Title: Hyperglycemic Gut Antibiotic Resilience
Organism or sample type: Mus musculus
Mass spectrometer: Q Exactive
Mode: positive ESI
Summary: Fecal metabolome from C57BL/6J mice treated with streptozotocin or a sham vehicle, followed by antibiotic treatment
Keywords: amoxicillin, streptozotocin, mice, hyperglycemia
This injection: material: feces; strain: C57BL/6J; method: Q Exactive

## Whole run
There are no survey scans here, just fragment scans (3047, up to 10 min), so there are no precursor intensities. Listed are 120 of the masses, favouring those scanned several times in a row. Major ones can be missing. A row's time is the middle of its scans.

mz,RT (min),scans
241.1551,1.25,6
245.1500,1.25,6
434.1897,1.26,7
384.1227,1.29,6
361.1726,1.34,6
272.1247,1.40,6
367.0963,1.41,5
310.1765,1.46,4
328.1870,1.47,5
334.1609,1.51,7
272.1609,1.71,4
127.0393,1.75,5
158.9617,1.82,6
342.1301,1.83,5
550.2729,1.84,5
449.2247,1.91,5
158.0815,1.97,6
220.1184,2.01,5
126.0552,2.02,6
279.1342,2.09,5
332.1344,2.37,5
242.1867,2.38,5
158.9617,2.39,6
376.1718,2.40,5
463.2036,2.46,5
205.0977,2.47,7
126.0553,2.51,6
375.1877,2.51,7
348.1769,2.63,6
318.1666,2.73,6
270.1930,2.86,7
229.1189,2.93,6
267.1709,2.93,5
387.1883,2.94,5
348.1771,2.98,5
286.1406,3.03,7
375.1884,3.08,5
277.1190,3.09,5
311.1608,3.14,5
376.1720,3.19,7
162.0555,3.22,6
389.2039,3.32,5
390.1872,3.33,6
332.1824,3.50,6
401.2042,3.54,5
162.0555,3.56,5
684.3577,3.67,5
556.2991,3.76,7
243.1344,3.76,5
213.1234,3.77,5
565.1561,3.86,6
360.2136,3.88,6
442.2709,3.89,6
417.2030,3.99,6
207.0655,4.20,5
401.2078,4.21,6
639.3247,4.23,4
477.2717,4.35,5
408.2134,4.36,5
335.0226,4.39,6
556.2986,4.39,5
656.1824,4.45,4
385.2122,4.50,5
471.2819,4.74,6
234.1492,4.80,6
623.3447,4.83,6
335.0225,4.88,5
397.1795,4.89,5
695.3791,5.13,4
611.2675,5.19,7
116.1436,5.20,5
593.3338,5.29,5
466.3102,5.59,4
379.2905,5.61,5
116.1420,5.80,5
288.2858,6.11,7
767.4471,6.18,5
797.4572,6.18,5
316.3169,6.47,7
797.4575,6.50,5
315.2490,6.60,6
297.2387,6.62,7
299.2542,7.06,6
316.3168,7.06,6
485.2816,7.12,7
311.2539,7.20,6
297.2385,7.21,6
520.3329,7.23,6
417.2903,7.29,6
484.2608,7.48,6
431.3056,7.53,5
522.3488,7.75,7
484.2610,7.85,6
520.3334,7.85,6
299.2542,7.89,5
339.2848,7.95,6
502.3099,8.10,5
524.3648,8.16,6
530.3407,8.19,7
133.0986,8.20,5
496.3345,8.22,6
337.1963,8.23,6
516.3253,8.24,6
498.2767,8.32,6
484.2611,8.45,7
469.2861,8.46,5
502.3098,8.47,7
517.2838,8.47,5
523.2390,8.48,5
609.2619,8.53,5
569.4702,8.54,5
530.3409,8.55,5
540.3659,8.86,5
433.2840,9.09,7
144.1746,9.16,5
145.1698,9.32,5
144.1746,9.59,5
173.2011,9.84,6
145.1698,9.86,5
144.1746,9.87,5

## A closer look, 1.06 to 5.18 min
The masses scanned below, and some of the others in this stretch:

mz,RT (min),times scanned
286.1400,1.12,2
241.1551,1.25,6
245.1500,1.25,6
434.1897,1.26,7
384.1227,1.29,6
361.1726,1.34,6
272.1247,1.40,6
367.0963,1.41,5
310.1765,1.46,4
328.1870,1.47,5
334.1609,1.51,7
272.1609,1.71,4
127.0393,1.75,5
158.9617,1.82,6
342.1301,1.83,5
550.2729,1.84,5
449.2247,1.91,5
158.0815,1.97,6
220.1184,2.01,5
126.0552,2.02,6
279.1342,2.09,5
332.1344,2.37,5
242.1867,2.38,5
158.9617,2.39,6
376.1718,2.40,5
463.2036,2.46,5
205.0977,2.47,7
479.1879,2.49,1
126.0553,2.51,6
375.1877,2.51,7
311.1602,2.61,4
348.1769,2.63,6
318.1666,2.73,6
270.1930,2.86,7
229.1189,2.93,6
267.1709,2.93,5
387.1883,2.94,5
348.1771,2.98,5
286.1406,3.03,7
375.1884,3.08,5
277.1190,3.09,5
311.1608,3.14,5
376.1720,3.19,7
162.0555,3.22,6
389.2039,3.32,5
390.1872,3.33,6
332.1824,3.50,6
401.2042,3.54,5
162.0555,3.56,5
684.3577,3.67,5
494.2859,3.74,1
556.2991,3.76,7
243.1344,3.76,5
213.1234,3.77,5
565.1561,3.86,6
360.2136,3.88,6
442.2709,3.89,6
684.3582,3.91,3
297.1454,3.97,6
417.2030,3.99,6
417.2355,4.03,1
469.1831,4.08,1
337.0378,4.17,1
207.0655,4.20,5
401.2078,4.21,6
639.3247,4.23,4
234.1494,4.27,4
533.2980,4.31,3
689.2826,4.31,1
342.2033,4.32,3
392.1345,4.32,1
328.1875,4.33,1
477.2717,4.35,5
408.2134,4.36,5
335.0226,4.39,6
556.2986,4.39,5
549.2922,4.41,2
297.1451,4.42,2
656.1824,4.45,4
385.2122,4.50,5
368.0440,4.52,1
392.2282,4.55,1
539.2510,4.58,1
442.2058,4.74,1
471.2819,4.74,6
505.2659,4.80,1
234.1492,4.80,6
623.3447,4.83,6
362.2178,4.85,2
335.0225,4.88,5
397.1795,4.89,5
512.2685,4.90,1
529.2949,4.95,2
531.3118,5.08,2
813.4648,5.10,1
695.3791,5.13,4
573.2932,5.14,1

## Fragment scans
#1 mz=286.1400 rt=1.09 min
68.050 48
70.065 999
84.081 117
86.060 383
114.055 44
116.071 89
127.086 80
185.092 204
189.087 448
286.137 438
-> Tentatively O=C(O)CNC(=O)C1CC(O)CN1C(=O)C1CCCN1 or a related isomer (C12H19N3O5, [M+H]+).
Peak assignments: 286.137: C12H20N3O5+ precursor; 189.087: C7H13N2O4+ (loss of C5H7NO); 185.092: C8H13N2O3+; 127.086: C6H11N2O+; 116.071: C5H10NO2+; 114.055: C5H8NO2+; 86.060: C4H8NO+; 84.081: C5H10N+; 70.065: C4H8N+; 68.050: C4H6N+

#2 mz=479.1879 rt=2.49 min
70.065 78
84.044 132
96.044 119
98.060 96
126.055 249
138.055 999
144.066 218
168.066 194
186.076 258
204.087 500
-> Likely (NAG)(NAM)-None, CC(=O)NC1C(OC2C(CO)OC(O)C(NC(C)=O)C2OC(C)C(=O)O)OC(CO)C(O)C1O or a close isomer (C19H32N2O13, [M+H-H2O]+). Class: Organooxygen compounds.
Ranked candidates: (NAG)(NAM)-None, CC(=O)NC1C(OC2C(CO)OC(O)C(NC(C)=O)C2OC(C)C(=O)O)OC(CO)C(O)C1O as [M+H-H2O]+, p=0.48; (NAG)(anNAM)-None, CC(=O)NC1C(OC2C3COC(O3)C(NC(C)=O)C2OC(C)C(=O)O)OC(CO)C(O)C1O as [M+H]+, p=0.07; beta-MurNAc-(1->4)-GlcpNAc, CC(=O)NC1C(O)OC(CO)C(OC2OC(CO)C(O)C(OC(C)C(=O)O)C2NC(C)=O)C1O as [M+H-H2O]+, p=0.07; CC(=O)NC1C(OC(=O)C(C)OC2C(O)C(CO)OC(O)C2NC(C)=O)OC(CO)C(O)C1O as [M+H-H2O]+, p=0.03; other, p=0.35
Peak assignments: 204.087: C8H14NO5+; 186.076: C8H12NO4+; 168.066: C8H10NO3+; 144.066: C6H10NO3+; 138.055: C7H8NO2+; 126.055: C6H8NO2+; 98.060: C5H8NO+; 96.044: C5H6NO+; 84.044: C4H6NO+; 70.065: C4H8N+

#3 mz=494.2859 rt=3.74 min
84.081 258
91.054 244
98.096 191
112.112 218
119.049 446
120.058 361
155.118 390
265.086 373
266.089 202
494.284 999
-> Fragments with one fitting formula: 155.118 C8H15N2O+, 112.112 C7H14N+, 98.096 C6H12N+, 91.054 C7H7+, 84.081 C5H10N+. Tentative formulas, best first: C25H40N3O7+ 0.12.

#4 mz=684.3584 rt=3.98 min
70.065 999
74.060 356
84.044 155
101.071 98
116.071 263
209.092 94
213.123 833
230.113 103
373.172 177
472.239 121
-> Ion C30H50N7O11+, likely [M+H]+ of C30H49N7O11; structure open.
Ranked candidates for C30H49N7O11 [M+H]+: CC(=O)NC(C(=O)NC(C(=O)NC(CCC(N)=O)C(=O)NC(C(=O)N1CCCC1C(=O)N1CCCC1C(=O)O)C(C)C)C(C)O)C(C)O (in silico), p=0.20; other, p=0.80
Peak assignments: 472.239: C20H34N5O8+; 230.113: C9H16N3O4+; 213.123: C10H17N2O3+; 209.092: C10H13N2O3+; 116.071: C5H10NO2+; 101.071: C4H9N2O+; 84.044: C4H6NO+; 74.060: C3H8NO+; 70.065: C4H8N+

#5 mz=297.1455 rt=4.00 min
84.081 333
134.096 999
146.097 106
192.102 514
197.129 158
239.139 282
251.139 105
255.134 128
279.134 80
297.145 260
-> Ion C14H21N2O5+, likely [M+H]+ of C14H20N2O5; structure open.
Peak assignments: 297.145: C14H21N2O5+ precursor; 279.134: C14H19N2O4+ (loss of H2O); 255.134: C12H19N2O4+ (loss of C2H2O); 251.139: C13H19N2O3+ (loss of CH2O2); 239.139: C12H19N2O3+ (loss of C2H2O2); 197.129: C10H17N2O2+; 192.102: C11H14NO2+; 146.097: C10H12N+; 134.096: C9H12N+; 84.081: C5H10N+

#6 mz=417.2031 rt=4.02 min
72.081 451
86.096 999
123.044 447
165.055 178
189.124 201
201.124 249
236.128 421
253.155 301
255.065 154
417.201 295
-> Ion C22H29N2O6+, likely [M+H]+ of C22H28N2O6; structure open. Class: Phenols.
Ranked candidates for C22H28N2O6 [M+H]+: O=C(CCc1ccc(O)c(O)c1)NCCCCNC(=O)CCc1ccc(O)c(O)c1 (in silico), p=0.12; O=C(CCc1ccc(O)cc1O)NCCCCNC(=O)CCc1ccc(O)cc1O, p=0.07; other, p=0.81
Peak assignments: 417.201: C22H29N2O6+ precursor; 255.065: C15H11O4+; 253.155: C13H21N2O3+; 236.128: C13H18NO3+; 201.124: C9H17N2O3+; 189.124: C8H17N2O3+; 165.055: C9H9O3+; 123.044: C7H7O2+; 86.096: C5H12N+; 72.081: C4H10N+

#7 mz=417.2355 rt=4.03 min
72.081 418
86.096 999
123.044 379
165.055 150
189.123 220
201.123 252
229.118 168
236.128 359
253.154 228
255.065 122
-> Ion C18H33N4O7+, likely [M+H]+ of C18H32N4O7; structure open. Class: Polypeptides.
Peak assignments: 253.154: C13H21N2O3+; 236.128: C13H18NO3+; 229.118: C10H17N2O4+; 201.123: C9H17N2O3+; 189.123: C8H17N2O3+; 165.055: C9H9O3+; 123.044: C7H7O2+; 86.096: C5H12N+; 72.081: C4H10N+

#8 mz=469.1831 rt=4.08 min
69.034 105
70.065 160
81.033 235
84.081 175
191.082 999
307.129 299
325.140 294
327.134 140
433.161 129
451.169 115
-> Ion C21H29N2O10+, likely [M+H]+ of C21H28N2O10; structure open.
Peak assignments: 433.161: C21H25N2O8+ (loss of 2 H2O); 327.134: C18H19N2O4+; 325.140: C15H21N2O6+; 307.129: C15H19N2O5+; 191.082: C10H11N2O2+; 84.081: C5H10N+; 81.033: C5H5O+; 70.065: C4H8N+; 69.034: C4H5O+

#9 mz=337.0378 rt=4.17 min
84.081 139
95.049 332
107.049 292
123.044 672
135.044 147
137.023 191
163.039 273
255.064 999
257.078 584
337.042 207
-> Fragments with one fitting formula: 123.044 C7H7O2+, 107.049 C7H7O+, 95.049 C6H7O+, 84.081 C5H10N+.

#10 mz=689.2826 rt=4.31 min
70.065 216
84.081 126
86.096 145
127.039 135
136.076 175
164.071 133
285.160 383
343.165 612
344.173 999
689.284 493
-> Fragments with one fitting formula: 136.076 C8H10NO+, 127.039 C6H7O3+, 86.096 C5H12N+, 84.081 C5H10N+, 70.065 C4H8N+.

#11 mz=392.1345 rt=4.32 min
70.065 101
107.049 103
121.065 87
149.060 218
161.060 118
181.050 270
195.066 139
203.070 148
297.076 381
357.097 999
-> The ion is C19H22NO8+.
Peak assignments: 357.097: C19H17O7+ (loss of H2O + NH3); 297.076: C17H13O5+; 203.070: C12H11O3+; 195.066: C10H11O4+; 181.050: C9H9O4+; 161.060: C10H9O2+; 149.060: C9H9O2+; 121.065: C8H9O+; 107.049: C7H7O+

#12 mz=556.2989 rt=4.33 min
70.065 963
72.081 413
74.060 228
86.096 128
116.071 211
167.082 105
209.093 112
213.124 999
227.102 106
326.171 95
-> Ion C25H42N5O9+, likely [M+H]+ of C25H41N5O9; structure open. Class: Polypeptides.
Ranked candidates for C25H41N5O9 [M+H]+: CC(=O)NC(C(=O)NC(C(=O)NC(C(=O)N1CCCC1C(=O)N1CCCC1C(=O)O)C(C)C)C(C)O)C(C)O (in silico), p=0.20; other, p=0.80
Peak assignments: 326.171: C15H24N3O5+; 227.102: C10H15N2O4+; 213.124: C10H17N2O3+; 209.093: C10H13N2O3+; 167.082: C8H11N2O2+; 116.071: C5H10NO2+; 86.096: C5H12N+; 74.060: C3H8NO+; 72.081: C4H10N+; 70.065: C4H8N+

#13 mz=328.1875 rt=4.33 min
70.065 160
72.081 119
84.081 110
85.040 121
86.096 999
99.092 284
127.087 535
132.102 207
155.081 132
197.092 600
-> Ion C15H26N3O5+, likely [M+H]+ of C15H25N3O5; structure open.
Ranked candidates for C15H25N3O5 [M+H]+: CCC(C)C(NC(=O)CC1N=C(O)C(C(C)C)N=C1O)C(=O)O (in silico), p=0.08; CC(C)CC(NC(=O)CC1N=C(O)C(C(C)C)N=C1O)C(=O)O (in silico), p=0.06; other, p=0.86
Peak assignments: 197.092: C9H13N2O3+; 155.081: C7H11N2O2+; 132.102: C6H14NO2+; 127.087: C6H11N2O+; 99.092: C5H11N2+; 86.096: C5H12N+; 85.040: C3H5N2O+; 84.081: C5H10N+; 72.081: C4H10N+; 70.065: C4H8N+

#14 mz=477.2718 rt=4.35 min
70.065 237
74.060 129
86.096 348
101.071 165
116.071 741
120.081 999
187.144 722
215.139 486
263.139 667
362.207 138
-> Ion C24H37N4O6+, likely [M+H]+ of C24H36N4O6; structure open. Class: Polypeptides.
Ranked candidates for C24H36N4O6 [M+H]+: CCC(C)C(NC(=O)C(N)C(C)O)C(=O)NC(Cc1ccccc1)C(=O)N1CCCC1C(=O)O (in silico), p=0.19; CC(C)CC(NC(=O)C(N)C(C)O)C(=O)NC(Cc1ccccc1)C(=O)N1CCCC1C(=O)O (in silico), p=0.03; other, p=0.78
Peak assignments: 362.207: C19H28N3O4+; 263.139: C14H19N2O3+; 215.139: C10H19N2O3+; 187.144: C9H19N2O2+; 120.081: C8H10N+; 116.071: C5H10NO2+; 101.071: C4H9N2O+; 86.096: C5H12N+; 74.060: C3H8NO+; 70.065: C4H8N+

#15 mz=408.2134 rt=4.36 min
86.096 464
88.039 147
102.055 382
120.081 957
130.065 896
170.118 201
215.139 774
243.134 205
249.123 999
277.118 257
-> Ion C20H30N3O6+, likely [M+H]+ of C20H29N3O6; structure open.
Peak assignments: 277.118: C14H17N2O4+; 249.123: C13H17N2O3+; 243.134: C11H19N2O4+; 215.139: C10H19N2O3+; 170.118: C9H16NO2+; 130.065: C9H8N+; 120.081: C8H10N+; 102.055: C4H8NO2+; 88.039: C3H6NO2+; 86.096: C5H12N+

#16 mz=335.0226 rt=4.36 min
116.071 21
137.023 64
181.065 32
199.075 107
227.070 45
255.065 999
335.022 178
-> Ion C15H11O7S+, likely [M+H]+ of C15H10O7S; structure open. Class: Isoflavonoids.
Ranked candidates for C15H10O7S [M+H]+: [3-(4-hydroxyphenyl)-4-oxochromen-7-yl] hydrogen sulfate, O=c1c(-c2ccc(O)cc2)coc2cc(OS(=O)(=O)O)ccc12, p=0.19; Daidzein 4'-sulfate, O=c1c(-c2ccc(OS(=O)(=O)O)cc2)coc2cc(O)ccc12, p=0.12; other, p=0.69
Peak assignments: 335.022: C15H11O7S+ precursor; 255.065: C15H11O4+ (loss of SO3); 227.070: C14H11O3+; 199.075: C13H11O2+; 137.023: C7H5O3+

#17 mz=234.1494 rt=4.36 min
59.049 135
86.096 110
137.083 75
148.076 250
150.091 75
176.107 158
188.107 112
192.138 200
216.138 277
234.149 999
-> The ion is C14H20NO2+.
Peak assignments: 234.149: C14H20NO2+ precursor; 216.138: C14H18NO+ (loss of H2O); 192.138: C12H18NO+ (loss of C2H2O); 188.107: C12H14NO+ (loss of C2H6O); 176.107: C11H14NO+ (loss of C3H6O); 150.091: C9H12NO+ (loss of C5H8O); 148.076: C9H10NO+ (loss of C5H10O); 137.083: C8H11NO+•; 86.096: C5H12N+; 59.049: C3H7O+

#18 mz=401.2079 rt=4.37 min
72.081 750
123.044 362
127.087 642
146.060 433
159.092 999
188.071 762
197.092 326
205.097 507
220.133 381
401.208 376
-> Ion C22H29N2O5+, likely [M+H]+ of C22H28N2O5; structure open.
Peak assignments: 401.208: C22H29N2O5+ precursor; 220.133: C13H18NO2+; 205.097: C11H13N2O2+; 197.092: C9H13N2O3+; 188.071: C11H10NO2+; 159.092: C10H11N2+; 146.060: C9H8NO+; 127.087: C6H11N2O+; 123.044: C7H7O2+; 72.081: C4H10N+

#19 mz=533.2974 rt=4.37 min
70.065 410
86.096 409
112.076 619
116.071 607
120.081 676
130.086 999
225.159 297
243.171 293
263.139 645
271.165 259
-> Ion C27H41N4O7+, likely [M+H]+ of C27H40N4O7; structure open.
Peak assignments: 271.165: C13H23N2O4+; 263.139: C14H19N2O3+; 243.171: C12H23N2O3+; 225.159: C12H21N2O2+; 130.086: C6H12NO2+; 120.081: C8H10N+; 116.071: C5H10NO2+; 112.076: C6H10NO+; 86.096: C5H12N+; 70.065: C4H8N+

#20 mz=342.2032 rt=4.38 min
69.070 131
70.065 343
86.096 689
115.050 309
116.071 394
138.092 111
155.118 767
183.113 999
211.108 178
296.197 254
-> Ion C16H28N3O5+, likely [M+H]+ of C16H27N3O5; structure open. Class: Carboxylic acids and derivatives.
Peak assignments: 296.197: C15H26N3O3+ (loss of CH2O2); 211.108: C10H15N2O3+; 183.113: C9H15N2O2+; 155.118: C8H15N2O+; 138.092: C8H12NO+; 116.071: C5H10NO2+; 115.050: C4H7N2O2+; 86.096: C5H12N+; 70.065: C4H8N+; 69.070: C5H9+

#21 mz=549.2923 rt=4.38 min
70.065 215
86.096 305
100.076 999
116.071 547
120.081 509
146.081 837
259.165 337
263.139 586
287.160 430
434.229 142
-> Ion C27H41N4O8+, likely [M+H]+ of C27H40N4O8; structure open. Class: Carboxylic acids and derivatives.
Peak assignments: 434.229: C22H32N3O6+; 287.160: C13H23N2O5+; 263.139: C14H19N2O3+; 259.165: C12H23N2O4+; 146.081: C6H12NO3+; 120.081: C8H10N+; 116.071: C5H10NO2+; 100.076: C5H10NO+; 86.096: C5H12N+; 70.065: C4H8N+

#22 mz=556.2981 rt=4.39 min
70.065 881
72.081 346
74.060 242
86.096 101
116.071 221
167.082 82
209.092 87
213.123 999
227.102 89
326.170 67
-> Ion C25H42N5O9+, likely [M+H]+ of C25H41N5O9; structure open. Class: Polypeptides.
Ranked candidates for C25H41N5O9 [M+H]+: CC(=O)NC(C(=O)NC(C(=O)NC(C(=O)N1CCCC1C(=O)N1CCCC1C(=O)O)C(C)C)C(C)O)C(C)O (in silico), p=0.20; other, p=0.80
Peak assignments: 326.170: C15H24N3O5+; 227.102: C10H15N2O4+; 213.123: C10H17N2O3+; 209.092: C10H13N2O3+; 167.082: C8H11N2O2+; 116.071: C5H10NO2+; 86.096: C5H12N+; 74.060: C3H8NO+; 72.081: C4H10N+; 70.065: C4H8N+

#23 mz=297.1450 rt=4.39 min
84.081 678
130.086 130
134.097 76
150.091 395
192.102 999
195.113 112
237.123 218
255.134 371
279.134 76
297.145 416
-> The ion is C14H21N2O5+. Class: Carboxylic acids and derivatives.
Peak assignments: 297.145: C14H21N2O5+ precursor; 279.134: C14H19N2O4+ (loss of H2O); 255.134: C12H19N2O4+ (loss of C2H2O); 237.123: C12H17N2O3+ (loss of C2H4O2); 195.113: C10H15N2O2+; 192.102: C11H14NO2+; 150.091: C9H12NO+; 134.097: C9H12N+; 130.086: C6H12NO2+; 84.081: C5H10N+

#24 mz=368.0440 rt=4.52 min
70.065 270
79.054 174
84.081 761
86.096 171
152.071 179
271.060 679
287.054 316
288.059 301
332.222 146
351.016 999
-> The ion is C15H14NO8S+.
Peak assignments: 351.016: C15H11O8S+ (loss of NH3); 287.054: C15H11O6+ (loss of H3NO2S); 271.060: C15H11O5+ (loss of H3NO3S); 152.071: C8H10NO2+; 79.054: C6H7+

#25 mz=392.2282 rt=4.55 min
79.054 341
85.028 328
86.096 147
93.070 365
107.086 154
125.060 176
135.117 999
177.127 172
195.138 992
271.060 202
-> The ion is C18H34NO8+. Class: Fatty Acyls.
Peak assignments: 195.138: C12H19O2+; 177.127: C12H17O+; 135.117: C10H15+; 125.060: C7H9O2+; 107.086: C8H11+; 93.070: C7H9+; 85.028: C4H5O2+; 79.054: C6H7+

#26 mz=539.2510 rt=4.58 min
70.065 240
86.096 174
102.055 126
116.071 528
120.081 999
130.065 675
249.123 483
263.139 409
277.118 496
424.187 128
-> Ion C28H35N4O7+, likely [M+H]+ of C28H34N4O7; structure open.
Ranked candidates for C28H34N4O7 [M+H]+: NC(Cc1ccccc1)C(=O)NC(CCC(=O)O)C(=O)NC(Cc1ccccc1)C(=O)N1CCCC1C(=O)O (in silico), p=0.12; NC(CCC(=O)O)C(=O)NC(Cc1ccccc1)C(=O)NC(Cc1ccccc1)C(=O)N1CCCC1C(=O)O (in silico), p=0.03; other, p=0.85
Peak assignments: 424.187: C23H26N3O5+; 277.118: C14H17N2O4+; 263.139: C14H19N2O3+; 249.123: C13H17N2O3+; 130.065: C9H8N+; 120.081: C8H10N+; 116.071: C5H10NO2+; 102.055: C4H8NO2+; 86.096: C5H12N+; 70.065: C4H8N+

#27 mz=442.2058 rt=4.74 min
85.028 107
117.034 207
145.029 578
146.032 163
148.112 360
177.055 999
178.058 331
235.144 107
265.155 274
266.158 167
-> [M+H]+ of C24H28N2O6, probably Diferuloyl putrescine, COc1cc(C=CC(=O)NCCCCNC(=O)C=Cc2ccc(O)c(OC)c2)ccc1O. Class: Cinnamic acids and derivatives. The selected precursor is its M+1 isotope peak.

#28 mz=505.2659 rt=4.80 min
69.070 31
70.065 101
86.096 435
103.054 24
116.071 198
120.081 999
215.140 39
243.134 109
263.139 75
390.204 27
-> The ion is C25H37N4O7+. Class: Carboxylic acids and derivatives.
Peak assignments: 263.139: C14H19N2O3+; 243.134: C11H19N2O4+; 120.081: C8H10N+; 116.071: C5H10NO2+; 86.096: C5H12N+; 70.065: C4H8N+

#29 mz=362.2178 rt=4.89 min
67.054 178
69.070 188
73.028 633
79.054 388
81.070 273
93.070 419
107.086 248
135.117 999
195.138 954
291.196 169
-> The ion is C17H32NO7+.
Peak assignments: 195.138: C12H19O2+; 135.117: C10H15+; 107.086: C8H11+; 93.070: C7H9+; 81.070: C6H9+; 79.054: C6H7+; 73.028: C3H5O2+; 69.070: C5H9+; 67.054: C5H7+

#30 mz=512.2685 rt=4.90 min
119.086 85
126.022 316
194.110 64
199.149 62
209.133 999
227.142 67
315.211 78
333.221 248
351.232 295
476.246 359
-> The ion is C26H42NO7S+.
Peak assignments: 476.246: C26H38NO5S+ (loss of 2 H2O); 351.232: C24H31O2+; 333.221: C24H29O+; 315.211: C24H27+; 227.142: C16H19O+; 209.133: C16H17+; 199.149: C15H19+; 126.022: C2H8NO3S+; 119.086: C9H11+

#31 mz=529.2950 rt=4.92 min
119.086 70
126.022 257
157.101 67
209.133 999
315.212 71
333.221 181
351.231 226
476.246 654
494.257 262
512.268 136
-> Ion C26H45N2O7S+, likely [M+NH4]+ of C26H41NO7S; structure open.
Ranked candidates for C26H41NO7S [M+NH4]+: CC(CCC(=O)NCCS(=O)(=O)O)C1CCC2C3C(=O)CC4CC(=O)CCC4(C)C3CC(O)C12C (in silico), p=0.13; other, p=0.87
Peak assignments: 512.268: C26H42NO7S+ (loss of NH3); 494.257: C26H40NO6S+ (loss of H2O + NH3); 476.246: C26H38NO5S+ (loss of 2 H2O + NH3); 157.101: C12H13+; 126.022: C2H8NO3S+; 119.086: C9H11+

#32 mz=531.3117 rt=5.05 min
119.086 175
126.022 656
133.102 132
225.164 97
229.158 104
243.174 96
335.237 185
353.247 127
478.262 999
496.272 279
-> The ion is C26H47N2O7S+.
Peak assignments: 496.272: C26H42NO6S+ (loss of H2O + NH3); 478.262: C26H40NO5S+ (loss of 2 H2O + NH3); 243.174: C17H23O+; 229.158: C16H21O+; 225.164: C17H21+; 133.102: C10H13+; 126.022: C2H8NO3S+; 119.086: C9H11+

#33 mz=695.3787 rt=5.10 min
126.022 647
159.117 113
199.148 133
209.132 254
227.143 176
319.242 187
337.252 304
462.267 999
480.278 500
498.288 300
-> Tentatively CC(CCC(=O)NCCS(=O)(=O)O)C1CCC2C3C(O)CC4CC(OC5OC(CO)C(O)C(O)C5O)CCC4(C)C3CC(O)C12C or a related isomer (C32H55NO12S, [M+NH4]+). Class: Steroids and steroid derivatives.
Ranked candidates for C32H55NO12S [M+NH4]+: CC(CCC(=O)NCCS(=O)(=O)O)C1CCC2C3C(O)CC4CC(OC5OC(CO)C(O)C(O)C5O)CCC4(C)C3CC(O)C12C, p=0.20; other, p=0.80
Peak assignments: 498.288: C26H44NO6S+; 227.143: C16H19O+; 199.148: C15H19+; 159.117: C12H15+; 126.022: C2H8NO3S+

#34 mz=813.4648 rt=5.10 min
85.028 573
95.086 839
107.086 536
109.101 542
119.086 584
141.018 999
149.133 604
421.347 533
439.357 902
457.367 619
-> Tentatively Kudzusaponin SA1, CC1(C)CC2C3=CCC4C5(C)CCC(OC6OC(C(=O)O)C(O)C(O)C6OC6OC(CO)C(O)C(O)C6O)C(C)(CO)C5CCC4(C)C3(C)CCC2(C)C(O)C1O or a related isomer (C42H68O15, [M+H]+).
Ranked candidates for C42H68O15 [M+H]+: Kudzusaponin SA1, CC1(C)CC2C3=CCC4C5(C)CCC(OC6OC(C(=O)O)C(O)C(O)C6OC6OC(CO)C(O)C(O)C6O)C(C)(CO)C5CCC4(C)C3(C)CCC2(C)C(O)C1O, p=0.09; CC1(CO)CCC2(CO)C(O)CC3(C)C(=CCC4C5(C)CCC(OC6OC(C(=O)O)C(O)C(OC7OC(CO)C(O)C(O)C7O)C6O)C(C)(C)C5CCC43C)C2C1, p=0.05; other, p=0.86
Peak assignments: 457.367: C30H49O3+; 439.357: C30H47O2+; 421.347: C30H45O+; 149.133: C11H17+; 141.018: C6H5O4+; 119.086: C9H11+; 109.101: C8H13+; 107.086: C8H11+; 95.086: C7H11+; 85.028: C4H5O2+

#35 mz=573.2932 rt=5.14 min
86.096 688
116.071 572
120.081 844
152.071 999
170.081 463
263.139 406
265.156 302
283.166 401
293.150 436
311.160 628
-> Fragments with one fitting formula: 170.081 C8H12NO3+, 152.071 C8H10NO2+, 120.081 C8H10N+, 116.071 C5H10NO2+, 86.096 C5H12N+.

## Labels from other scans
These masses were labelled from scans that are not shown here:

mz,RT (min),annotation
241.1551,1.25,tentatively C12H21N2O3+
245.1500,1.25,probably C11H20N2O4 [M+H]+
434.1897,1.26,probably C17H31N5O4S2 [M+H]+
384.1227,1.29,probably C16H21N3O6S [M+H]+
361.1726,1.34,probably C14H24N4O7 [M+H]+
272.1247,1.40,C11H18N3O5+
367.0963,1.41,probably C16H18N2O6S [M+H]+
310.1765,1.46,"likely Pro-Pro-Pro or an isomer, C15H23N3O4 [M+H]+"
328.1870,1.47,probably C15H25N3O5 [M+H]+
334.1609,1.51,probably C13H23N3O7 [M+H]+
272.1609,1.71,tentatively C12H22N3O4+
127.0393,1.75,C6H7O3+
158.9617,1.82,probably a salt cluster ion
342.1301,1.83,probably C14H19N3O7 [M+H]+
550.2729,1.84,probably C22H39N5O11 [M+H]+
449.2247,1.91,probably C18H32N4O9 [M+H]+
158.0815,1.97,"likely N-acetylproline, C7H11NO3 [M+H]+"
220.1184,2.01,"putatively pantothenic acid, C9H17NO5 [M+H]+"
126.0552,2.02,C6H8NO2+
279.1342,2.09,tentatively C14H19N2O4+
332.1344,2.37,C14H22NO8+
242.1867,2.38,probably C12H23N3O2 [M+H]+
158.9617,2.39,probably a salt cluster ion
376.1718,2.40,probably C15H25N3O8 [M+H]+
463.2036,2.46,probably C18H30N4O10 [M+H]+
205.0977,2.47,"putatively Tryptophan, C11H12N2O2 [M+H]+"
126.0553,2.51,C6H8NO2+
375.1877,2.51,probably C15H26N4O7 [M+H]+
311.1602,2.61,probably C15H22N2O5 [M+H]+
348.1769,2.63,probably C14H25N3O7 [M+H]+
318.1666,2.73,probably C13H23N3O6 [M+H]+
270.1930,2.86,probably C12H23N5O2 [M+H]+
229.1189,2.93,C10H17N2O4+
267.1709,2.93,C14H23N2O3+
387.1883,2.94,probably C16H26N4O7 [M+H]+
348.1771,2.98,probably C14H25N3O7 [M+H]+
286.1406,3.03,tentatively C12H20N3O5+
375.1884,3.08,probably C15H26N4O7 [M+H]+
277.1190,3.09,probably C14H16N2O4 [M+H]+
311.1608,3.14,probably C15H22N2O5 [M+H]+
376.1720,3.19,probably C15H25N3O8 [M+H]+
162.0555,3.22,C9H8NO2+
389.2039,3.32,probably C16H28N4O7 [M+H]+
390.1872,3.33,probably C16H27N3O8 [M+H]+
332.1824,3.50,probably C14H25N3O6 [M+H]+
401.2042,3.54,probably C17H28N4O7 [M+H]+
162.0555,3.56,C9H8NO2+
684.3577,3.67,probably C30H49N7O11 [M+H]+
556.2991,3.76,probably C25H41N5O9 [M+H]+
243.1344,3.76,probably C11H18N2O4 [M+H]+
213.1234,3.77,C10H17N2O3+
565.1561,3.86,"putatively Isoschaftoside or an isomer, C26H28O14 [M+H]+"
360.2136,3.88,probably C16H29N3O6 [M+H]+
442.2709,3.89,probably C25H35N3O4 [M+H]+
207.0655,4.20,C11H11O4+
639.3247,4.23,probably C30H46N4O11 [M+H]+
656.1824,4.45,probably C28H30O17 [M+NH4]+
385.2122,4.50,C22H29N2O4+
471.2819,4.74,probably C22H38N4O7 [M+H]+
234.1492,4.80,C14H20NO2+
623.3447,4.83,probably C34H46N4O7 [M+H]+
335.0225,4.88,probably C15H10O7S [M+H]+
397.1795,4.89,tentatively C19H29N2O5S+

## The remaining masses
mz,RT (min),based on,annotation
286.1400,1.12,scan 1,"tentatively O=C(O)CNC(=O)C1CC(O)CN1C(=O)C1CCCN1 or an isomer, C12H19N3O5 [M+H]+"
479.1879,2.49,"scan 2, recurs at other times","likely (NAG)(NAM)-None or an isomer, C19H32N2O13 [M+H-H2O]+ (perhaps background, or a peak's tail)"
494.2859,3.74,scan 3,unknown
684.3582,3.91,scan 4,probably C30H49N7O11 [M+H]+
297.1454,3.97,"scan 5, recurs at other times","probably C14H20N2O5 [M+H]+ (perhaps background, or a peak's tail)"
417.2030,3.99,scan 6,probably C22H28N2O6 [M+H]+
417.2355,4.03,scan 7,probably C18H32N4O7 [M+H]+
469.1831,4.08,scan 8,probably C21H28N2O10 [M+H]+
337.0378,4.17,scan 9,unknown
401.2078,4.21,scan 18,probably C22H28N2O5 [M+H]+
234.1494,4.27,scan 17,C14H20NO2+
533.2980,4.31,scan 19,probably C27H40N4O7 [M+H]+
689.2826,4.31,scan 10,unknown
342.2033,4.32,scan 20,probably C16H27N3O5 [M+H]+
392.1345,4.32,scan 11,C19H22NO8+
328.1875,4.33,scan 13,probably C15H25N3O5 [M+H]+
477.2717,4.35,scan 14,probably C24H36N4O6 [M+H]+
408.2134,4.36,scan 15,probably C20H29N3O6 [M+H]+
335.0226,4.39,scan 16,probably C15H10O7S [M+H]+
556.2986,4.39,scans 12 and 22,probably C25H41N5O9 [M+H]+
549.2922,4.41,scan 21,probably C27H40N4O8 [M+H]+
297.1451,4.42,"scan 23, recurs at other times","C14H21N2O5+ (perhaps background, or a peak's tail)"
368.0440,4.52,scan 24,C15H14NO8S+
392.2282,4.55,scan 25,C18H34NO8+
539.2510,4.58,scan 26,probably C28H34N4O7 [M+H]+
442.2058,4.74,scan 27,perhaps an isotope peak of C24H29N2O6+
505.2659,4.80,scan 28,C25H37N4O7+
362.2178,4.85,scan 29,C17H32NO7+
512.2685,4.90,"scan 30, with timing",probably [M+H]+ of the molecule that gives 529.2949 (C26H41NO7S)
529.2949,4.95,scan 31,probably C26H41NO7S [M+NH4]+
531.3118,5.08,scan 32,C26H47N2O7S+
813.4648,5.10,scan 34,"tentatively Kudzusaponin SA1 or an isomer, C42H68O15 [M+H]+"
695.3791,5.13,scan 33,"tentatively CC(CCC(=O)NCCS(=O)(=O)O)C1CCC2C3C(O)CC4CC(OC5OC(CO)C(O)C(O)C5O)CCC4(C)C3CC(O)C12C or an isomer, C32H55NO12S [M+NH4]+"
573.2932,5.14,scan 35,unknown

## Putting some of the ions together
- At 4.95 min, 2 masses probably come from one molecule, C26H41NO7S: 529.2949 [M+NH4]+ and 512.2685 [M+H]+.